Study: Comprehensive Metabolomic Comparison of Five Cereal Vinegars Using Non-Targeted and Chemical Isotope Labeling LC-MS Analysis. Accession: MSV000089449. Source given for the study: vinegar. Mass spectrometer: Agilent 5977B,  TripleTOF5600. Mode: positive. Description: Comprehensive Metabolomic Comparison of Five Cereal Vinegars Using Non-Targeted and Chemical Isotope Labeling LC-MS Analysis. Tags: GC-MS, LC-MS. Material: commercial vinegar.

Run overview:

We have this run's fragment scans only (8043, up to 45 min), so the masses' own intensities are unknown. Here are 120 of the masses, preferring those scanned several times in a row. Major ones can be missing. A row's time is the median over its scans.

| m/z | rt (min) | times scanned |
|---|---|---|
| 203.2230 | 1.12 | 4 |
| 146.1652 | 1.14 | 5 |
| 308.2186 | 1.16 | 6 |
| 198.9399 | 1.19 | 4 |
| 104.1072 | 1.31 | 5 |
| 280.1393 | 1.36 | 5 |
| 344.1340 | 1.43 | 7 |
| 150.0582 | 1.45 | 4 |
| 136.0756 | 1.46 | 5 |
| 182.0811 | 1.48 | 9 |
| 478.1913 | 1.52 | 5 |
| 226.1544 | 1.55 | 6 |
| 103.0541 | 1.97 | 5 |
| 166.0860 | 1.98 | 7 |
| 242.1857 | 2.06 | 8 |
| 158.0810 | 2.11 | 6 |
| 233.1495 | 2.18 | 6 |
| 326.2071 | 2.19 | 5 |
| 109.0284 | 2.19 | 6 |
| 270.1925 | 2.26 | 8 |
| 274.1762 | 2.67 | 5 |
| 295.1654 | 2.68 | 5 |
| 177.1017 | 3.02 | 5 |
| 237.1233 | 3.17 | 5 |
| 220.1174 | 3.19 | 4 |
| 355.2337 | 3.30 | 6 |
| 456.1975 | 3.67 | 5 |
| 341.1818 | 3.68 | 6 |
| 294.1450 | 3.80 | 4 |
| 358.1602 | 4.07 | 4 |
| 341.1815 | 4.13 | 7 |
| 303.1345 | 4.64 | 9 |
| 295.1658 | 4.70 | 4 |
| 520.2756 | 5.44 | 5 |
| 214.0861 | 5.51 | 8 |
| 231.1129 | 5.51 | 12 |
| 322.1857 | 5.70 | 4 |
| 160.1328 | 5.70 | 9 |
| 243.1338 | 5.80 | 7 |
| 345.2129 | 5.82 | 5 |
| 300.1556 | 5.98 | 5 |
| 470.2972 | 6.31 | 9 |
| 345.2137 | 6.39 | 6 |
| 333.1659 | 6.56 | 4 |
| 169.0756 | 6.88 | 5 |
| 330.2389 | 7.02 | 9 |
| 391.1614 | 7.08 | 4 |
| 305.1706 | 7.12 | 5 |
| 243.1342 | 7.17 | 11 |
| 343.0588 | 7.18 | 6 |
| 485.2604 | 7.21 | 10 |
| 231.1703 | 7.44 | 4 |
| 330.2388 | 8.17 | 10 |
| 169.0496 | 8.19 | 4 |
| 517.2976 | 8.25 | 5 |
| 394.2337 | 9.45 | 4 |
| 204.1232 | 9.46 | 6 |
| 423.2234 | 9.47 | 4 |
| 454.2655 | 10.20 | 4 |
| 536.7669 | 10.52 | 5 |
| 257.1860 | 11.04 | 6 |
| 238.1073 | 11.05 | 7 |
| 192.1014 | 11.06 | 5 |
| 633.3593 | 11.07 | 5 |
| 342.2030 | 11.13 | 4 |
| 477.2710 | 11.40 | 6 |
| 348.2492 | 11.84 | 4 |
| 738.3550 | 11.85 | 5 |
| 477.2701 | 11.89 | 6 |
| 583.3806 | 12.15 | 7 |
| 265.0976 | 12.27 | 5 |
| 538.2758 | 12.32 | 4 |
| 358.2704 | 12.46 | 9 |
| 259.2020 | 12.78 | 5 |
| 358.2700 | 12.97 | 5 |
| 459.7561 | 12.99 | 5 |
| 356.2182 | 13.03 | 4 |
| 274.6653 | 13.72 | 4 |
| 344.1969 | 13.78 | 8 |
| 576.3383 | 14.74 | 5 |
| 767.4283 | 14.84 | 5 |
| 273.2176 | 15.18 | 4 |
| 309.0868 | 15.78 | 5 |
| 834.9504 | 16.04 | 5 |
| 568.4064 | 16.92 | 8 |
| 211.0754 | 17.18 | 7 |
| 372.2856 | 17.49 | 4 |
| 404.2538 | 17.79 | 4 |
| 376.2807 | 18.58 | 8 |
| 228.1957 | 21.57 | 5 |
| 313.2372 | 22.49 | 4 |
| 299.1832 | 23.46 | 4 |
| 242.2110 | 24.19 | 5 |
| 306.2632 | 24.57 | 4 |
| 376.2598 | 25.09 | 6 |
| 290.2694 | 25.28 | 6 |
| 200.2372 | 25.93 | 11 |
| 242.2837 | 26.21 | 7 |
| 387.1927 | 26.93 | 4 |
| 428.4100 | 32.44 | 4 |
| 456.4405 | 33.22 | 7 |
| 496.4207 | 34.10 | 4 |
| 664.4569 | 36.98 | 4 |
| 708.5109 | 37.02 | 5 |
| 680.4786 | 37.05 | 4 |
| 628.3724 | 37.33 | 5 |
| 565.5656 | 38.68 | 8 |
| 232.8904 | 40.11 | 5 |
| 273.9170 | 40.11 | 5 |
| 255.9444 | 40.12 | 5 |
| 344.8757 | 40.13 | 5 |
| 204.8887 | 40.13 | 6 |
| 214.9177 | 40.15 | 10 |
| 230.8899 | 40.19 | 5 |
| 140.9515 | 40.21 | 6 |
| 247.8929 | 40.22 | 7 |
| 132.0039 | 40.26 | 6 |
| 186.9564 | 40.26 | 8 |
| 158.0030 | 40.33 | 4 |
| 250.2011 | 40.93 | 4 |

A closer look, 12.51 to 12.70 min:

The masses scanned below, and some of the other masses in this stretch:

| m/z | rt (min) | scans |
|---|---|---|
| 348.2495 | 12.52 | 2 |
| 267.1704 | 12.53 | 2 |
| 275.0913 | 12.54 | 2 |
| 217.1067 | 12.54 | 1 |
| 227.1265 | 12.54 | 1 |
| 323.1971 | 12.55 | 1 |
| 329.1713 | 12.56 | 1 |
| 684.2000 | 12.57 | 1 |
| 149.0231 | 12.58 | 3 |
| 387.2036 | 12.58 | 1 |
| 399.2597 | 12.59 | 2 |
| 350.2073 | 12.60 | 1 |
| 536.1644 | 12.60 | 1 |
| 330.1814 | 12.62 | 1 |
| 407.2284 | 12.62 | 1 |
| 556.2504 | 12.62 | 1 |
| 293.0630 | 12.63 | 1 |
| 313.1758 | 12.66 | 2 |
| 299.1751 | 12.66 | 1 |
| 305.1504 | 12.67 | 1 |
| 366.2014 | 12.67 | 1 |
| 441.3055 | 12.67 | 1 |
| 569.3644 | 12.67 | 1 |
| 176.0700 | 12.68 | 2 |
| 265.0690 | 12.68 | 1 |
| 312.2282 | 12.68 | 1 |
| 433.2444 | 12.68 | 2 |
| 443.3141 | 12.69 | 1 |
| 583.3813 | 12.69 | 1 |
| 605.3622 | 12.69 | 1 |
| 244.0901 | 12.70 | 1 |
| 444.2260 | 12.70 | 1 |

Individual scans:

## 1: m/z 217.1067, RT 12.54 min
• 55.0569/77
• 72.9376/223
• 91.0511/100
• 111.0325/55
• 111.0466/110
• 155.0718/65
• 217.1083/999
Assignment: Best ion formula, uncertain: C10H17O5+. The call may need more than this one scan.

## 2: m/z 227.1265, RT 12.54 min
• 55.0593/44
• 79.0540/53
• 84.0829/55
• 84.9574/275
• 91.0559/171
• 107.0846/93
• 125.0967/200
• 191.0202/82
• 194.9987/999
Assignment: Fragments with one fitting formula: 125.0967 C8H13O+, 79.0540 C6H7+.

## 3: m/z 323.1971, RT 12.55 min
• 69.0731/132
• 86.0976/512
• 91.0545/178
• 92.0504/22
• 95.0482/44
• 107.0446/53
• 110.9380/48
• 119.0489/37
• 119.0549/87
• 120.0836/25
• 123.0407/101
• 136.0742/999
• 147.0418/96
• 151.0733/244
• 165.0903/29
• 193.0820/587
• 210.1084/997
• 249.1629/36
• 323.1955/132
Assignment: Best ion formula, uncertain: C17H27N2O4+. This scan alone may not settle the call. Some main peaks are unassigned, so the spectrum may be mixed.

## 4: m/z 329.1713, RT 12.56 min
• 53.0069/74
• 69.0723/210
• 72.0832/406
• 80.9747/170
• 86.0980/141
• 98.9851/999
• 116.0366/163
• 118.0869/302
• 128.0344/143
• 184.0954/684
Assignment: Fragments with one fitting formula: 128.0344 C5H6NO3+, 118.0869 C5H12NO2+.

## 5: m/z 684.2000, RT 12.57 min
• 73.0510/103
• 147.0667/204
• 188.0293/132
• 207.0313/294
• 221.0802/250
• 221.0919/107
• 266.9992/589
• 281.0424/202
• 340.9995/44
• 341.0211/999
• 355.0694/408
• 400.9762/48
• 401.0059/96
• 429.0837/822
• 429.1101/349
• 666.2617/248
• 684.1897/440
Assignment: Reads as siloxane background ion.

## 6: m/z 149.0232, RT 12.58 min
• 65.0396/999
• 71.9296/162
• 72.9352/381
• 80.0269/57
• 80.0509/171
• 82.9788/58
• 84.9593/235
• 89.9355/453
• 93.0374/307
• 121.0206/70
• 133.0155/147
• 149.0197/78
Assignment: Best ion formula, uncertain: C8H5O3+. Some main peaks are unassigned, so the spectrum may be mixed.

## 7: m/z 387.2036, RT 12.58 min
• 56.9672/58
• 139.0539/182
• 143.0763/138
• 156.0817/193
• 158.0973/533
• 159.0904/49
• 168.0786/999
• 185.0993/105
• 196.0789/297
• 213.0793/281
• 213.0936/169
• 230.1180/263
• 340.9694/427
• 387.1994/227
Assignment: Fragments with one fitting formula: 158.0973 C11H12N+, 156.0817 C11H10N+.

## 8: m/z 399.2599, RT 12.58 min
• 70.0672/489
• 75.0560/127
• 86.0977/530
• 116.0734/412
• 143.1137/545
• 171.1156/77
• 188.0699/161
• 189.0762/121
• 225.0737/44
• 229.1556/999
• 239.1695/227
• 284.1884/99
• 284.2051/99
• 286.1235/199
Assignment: Composition C19H35N4O5+; not identified further. This scan alone may not settle the call.

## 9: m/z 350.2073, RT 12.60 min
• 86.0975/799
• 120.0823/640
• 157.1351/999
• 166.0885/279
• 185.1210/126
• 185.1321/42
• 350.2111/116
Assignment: Composition C18H28N3O4+; not identified further. This scan alone may not settle the call. Some main peaks are unassigned, so the spectrum may be mixed.

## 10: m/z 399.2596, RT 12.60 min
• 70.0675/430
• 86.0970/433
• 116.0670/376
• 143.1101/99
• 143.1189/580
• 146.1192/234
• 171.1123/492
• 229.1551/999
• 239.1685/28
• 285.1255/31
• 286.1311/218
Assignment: Tentatively Ile-Gly-Leu-Pro, CCC(C)C(N)C(=O)NCC(=O)NC(CC(C)C)C(=O)N1CCCC1C(=O)O or a related isomer (C19H34N4O5, [M+H]+).
Assigned peaks: 229.1551 = C11H21N2O3+; 171.1123 = C8H15N2O2+; 143.1189 = C7H15N2O+; 86.0970 = C5H12N+

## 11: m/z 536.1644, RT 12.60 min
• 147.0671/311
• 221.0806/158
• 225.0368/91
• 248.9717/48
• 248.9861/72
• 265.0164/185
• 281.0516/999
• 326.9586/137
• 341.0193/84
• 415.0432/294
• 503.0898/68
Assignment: Reads as siloxane background ion.

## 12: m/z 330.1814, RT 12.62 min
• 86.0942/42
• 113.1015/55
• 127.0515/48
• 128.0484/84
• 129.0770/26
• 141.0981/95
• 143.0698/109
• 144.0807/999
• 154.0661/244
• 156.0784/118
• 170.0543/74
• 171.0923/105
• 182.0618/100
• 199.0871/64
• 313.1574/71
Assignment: Best ion formula, uncertain: C18H24N3O3+. This ion alone may not settle the call.
Assigned peaks: 199.0871 = C12H11N2O+; 171.0923 = C11H11N2+; 154.0661 = C11H8N+; 144.0807 = C10H10N+; 143.0698 = C7H11O3+

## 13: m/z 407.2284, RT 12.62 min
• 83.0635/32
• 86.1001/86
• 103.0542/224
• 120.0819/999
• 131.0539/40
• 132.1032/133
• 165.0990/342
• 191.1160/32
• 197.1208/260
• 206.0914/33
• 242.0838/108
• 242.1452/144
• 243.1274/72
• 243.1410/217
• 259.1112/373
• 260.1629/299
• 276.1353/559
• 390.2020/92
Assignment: Tentatively Phe-Gln-Leu, CC(C)CC(NC(=O)C(CCC(N)=O)NC(=O)C(N)Cc1ccccc1)C(=O)O or a related isomer (C20H30N4O5, [M+H]+). Class: Polypeptides.
Ranked candidates for C20H30N4O5 [M+H]+: Phe-Gln-Leu, CC(C)CC(NC(=O)C(CCC(N)=O)NC(=O)C(N)Cc1ccccc1)C(=O)O (0.15); Phe-Gln-Ile, CCC(C)C(NC(=O)C(CCC(N)=O)NC(=O)C(N)Cc1ccccc1)C(=O)O (0.08); none of these (0.77)
Assigned peaks: 390.2020 = C20H28N3O5+; 276.1353 = C14H18N3O3+; 197.1208 = C14H15N+•; 165.0990 = C4H13N4O3+; 120.0819 = C8H10N+; 103.0542 = C8H7+

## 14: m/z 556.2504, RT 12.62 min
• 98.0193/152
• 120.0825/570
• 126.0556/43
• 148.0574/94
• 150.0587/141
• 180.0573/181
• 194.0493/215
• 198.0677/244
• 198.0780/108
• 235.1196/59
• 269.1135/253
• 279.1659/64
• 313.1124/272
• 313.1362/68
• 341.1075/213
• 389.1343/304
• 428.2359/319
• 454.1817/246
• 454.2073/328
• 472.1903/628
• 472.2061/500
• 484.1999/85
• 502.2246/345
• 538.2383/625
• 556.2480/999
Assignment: Fragments with one fitting formula: 126.0556 C6H8NO2+.

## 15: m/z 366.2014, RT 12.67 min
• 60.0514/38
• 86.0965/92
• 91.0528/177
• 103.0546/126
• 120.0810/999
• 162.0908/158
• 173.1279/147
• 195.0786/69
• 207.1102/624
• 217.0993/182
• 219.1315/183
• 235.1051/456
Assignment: C18H28N3O5+; most likely C18H27N3O5 as [M+H]+. No structure assigned. Class: Polypeptides.
Assigned peaks: 173.1279 = C8H17N2O2+; 162.0908 = C10H12NO+; 120.0810 = C8H10N+; 103.0546 = C8H7+; 86.0965 = C5H12N+

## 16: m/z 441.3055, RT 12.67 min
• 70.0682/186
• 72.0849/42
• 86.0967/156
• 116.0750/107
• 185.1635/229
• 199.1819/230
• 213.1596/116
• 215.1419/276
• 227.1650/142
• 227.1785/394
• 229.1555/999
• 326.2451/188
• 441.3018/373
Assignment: C22H41N4O5+; most likely C22H40N4O5 as [M+H]+. No structure assigned.
Assigned peaks: 326.2451 = C17H32N3O3+; 229.1555 = C11H21N2O3+; 227.1650 = C13H23O3+; 215.1419 = C13H17N3+•; 213.1596 = C11H21N2O2+; 199.1819 = C11H23N2O+; 86.0967 = C5H12N+

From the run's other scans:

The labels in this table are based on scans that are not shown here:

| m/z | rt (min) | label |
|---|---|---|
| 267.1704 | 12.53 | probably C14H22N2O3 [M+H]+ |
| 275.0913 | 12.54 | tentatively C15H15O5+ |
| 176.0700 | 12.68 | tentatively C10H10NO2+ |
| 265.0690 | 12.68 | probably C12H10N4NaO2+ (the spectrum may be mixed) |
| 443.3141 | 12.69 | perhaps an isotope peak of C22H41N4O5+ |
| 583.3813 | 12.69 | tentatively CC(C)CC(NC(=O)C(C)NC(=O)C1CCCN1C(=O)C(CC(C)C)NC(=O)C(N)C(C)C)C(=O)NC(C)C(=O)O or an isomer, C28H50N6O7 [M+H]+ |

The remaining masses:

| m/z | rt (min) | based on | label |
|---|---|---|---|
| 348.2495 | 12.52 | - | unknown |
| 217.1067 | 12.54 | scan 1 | tentatively C10H17O5+ |
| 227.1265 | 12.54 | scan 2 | unknown |
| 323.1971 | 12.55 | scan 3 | tentatively C17H27N2O4+ (the spectrum may be mixed) |
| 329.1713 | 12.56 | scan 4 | unknown |
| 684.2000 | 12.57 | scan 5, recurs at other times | probably a siloxane background ion (perhaps background, or a peak's tail) |
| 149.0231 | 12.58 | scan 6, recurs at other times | tentatively C8H5O3+ (the spectrum may be mixed) (perhaps background, or a peak's tail) |
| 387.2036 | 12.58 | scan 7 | unknown |
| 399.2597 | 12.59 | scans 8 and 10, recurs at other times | tentatively Ile-Gly-Leu-Pro or an isomer, C19H34N4O5 [M+H]+ (perhaps background, or a peak's tail) |
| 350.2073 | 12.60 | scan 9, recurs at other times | probably C18H28N3O4+ (the spectrum may be mixed) (perhaps background, or a peak's tail) |
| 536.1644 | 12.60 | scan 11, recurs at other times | probably a siloxane background ion (perhaps background, or a peak's tail) |
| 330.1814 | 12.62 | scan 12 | tentatively C18H24N3O3+ |
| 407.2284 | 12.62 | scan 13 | tentatively Phe-Gln-Leu or an isomer, C20H30N4O5 [M+H]+ |
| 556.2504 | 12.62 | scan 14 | unknown |
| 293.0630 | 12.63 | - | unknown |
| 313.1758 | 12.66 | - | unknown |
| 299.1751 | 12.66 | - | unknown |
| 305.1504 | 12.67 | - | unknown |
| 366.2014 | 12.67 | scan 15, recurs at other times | probably C18H27N3O5 [M+H]+ (perhaps background, or a peak's tail) |
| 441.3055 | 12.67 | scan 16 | probably C22H40N4O5 [M+H]+ |
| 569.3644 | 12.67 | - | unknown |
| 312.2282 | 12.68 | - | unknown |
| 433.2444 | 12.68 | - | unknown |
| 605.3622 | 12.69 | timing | probably [M+Na]+ of the molecule that gives 583.3813 (C28H50N6O7) |
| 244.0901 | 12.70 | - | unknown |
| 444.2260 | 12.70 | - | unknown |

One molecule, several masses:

- At 12.69 min, 2 masses probably come from one molecule, tentatively CC(C)CC(NC(=O)C(C)NC(=O)C1CCCN1C(=O)C(CC(C)C)NC(=O)C(N)C(C)C)C(=O)NC(C)C(=O)O or an isomer (C28H50N6O7): 583.3813 [M+H]+ and 605.3622 [M+Na]+.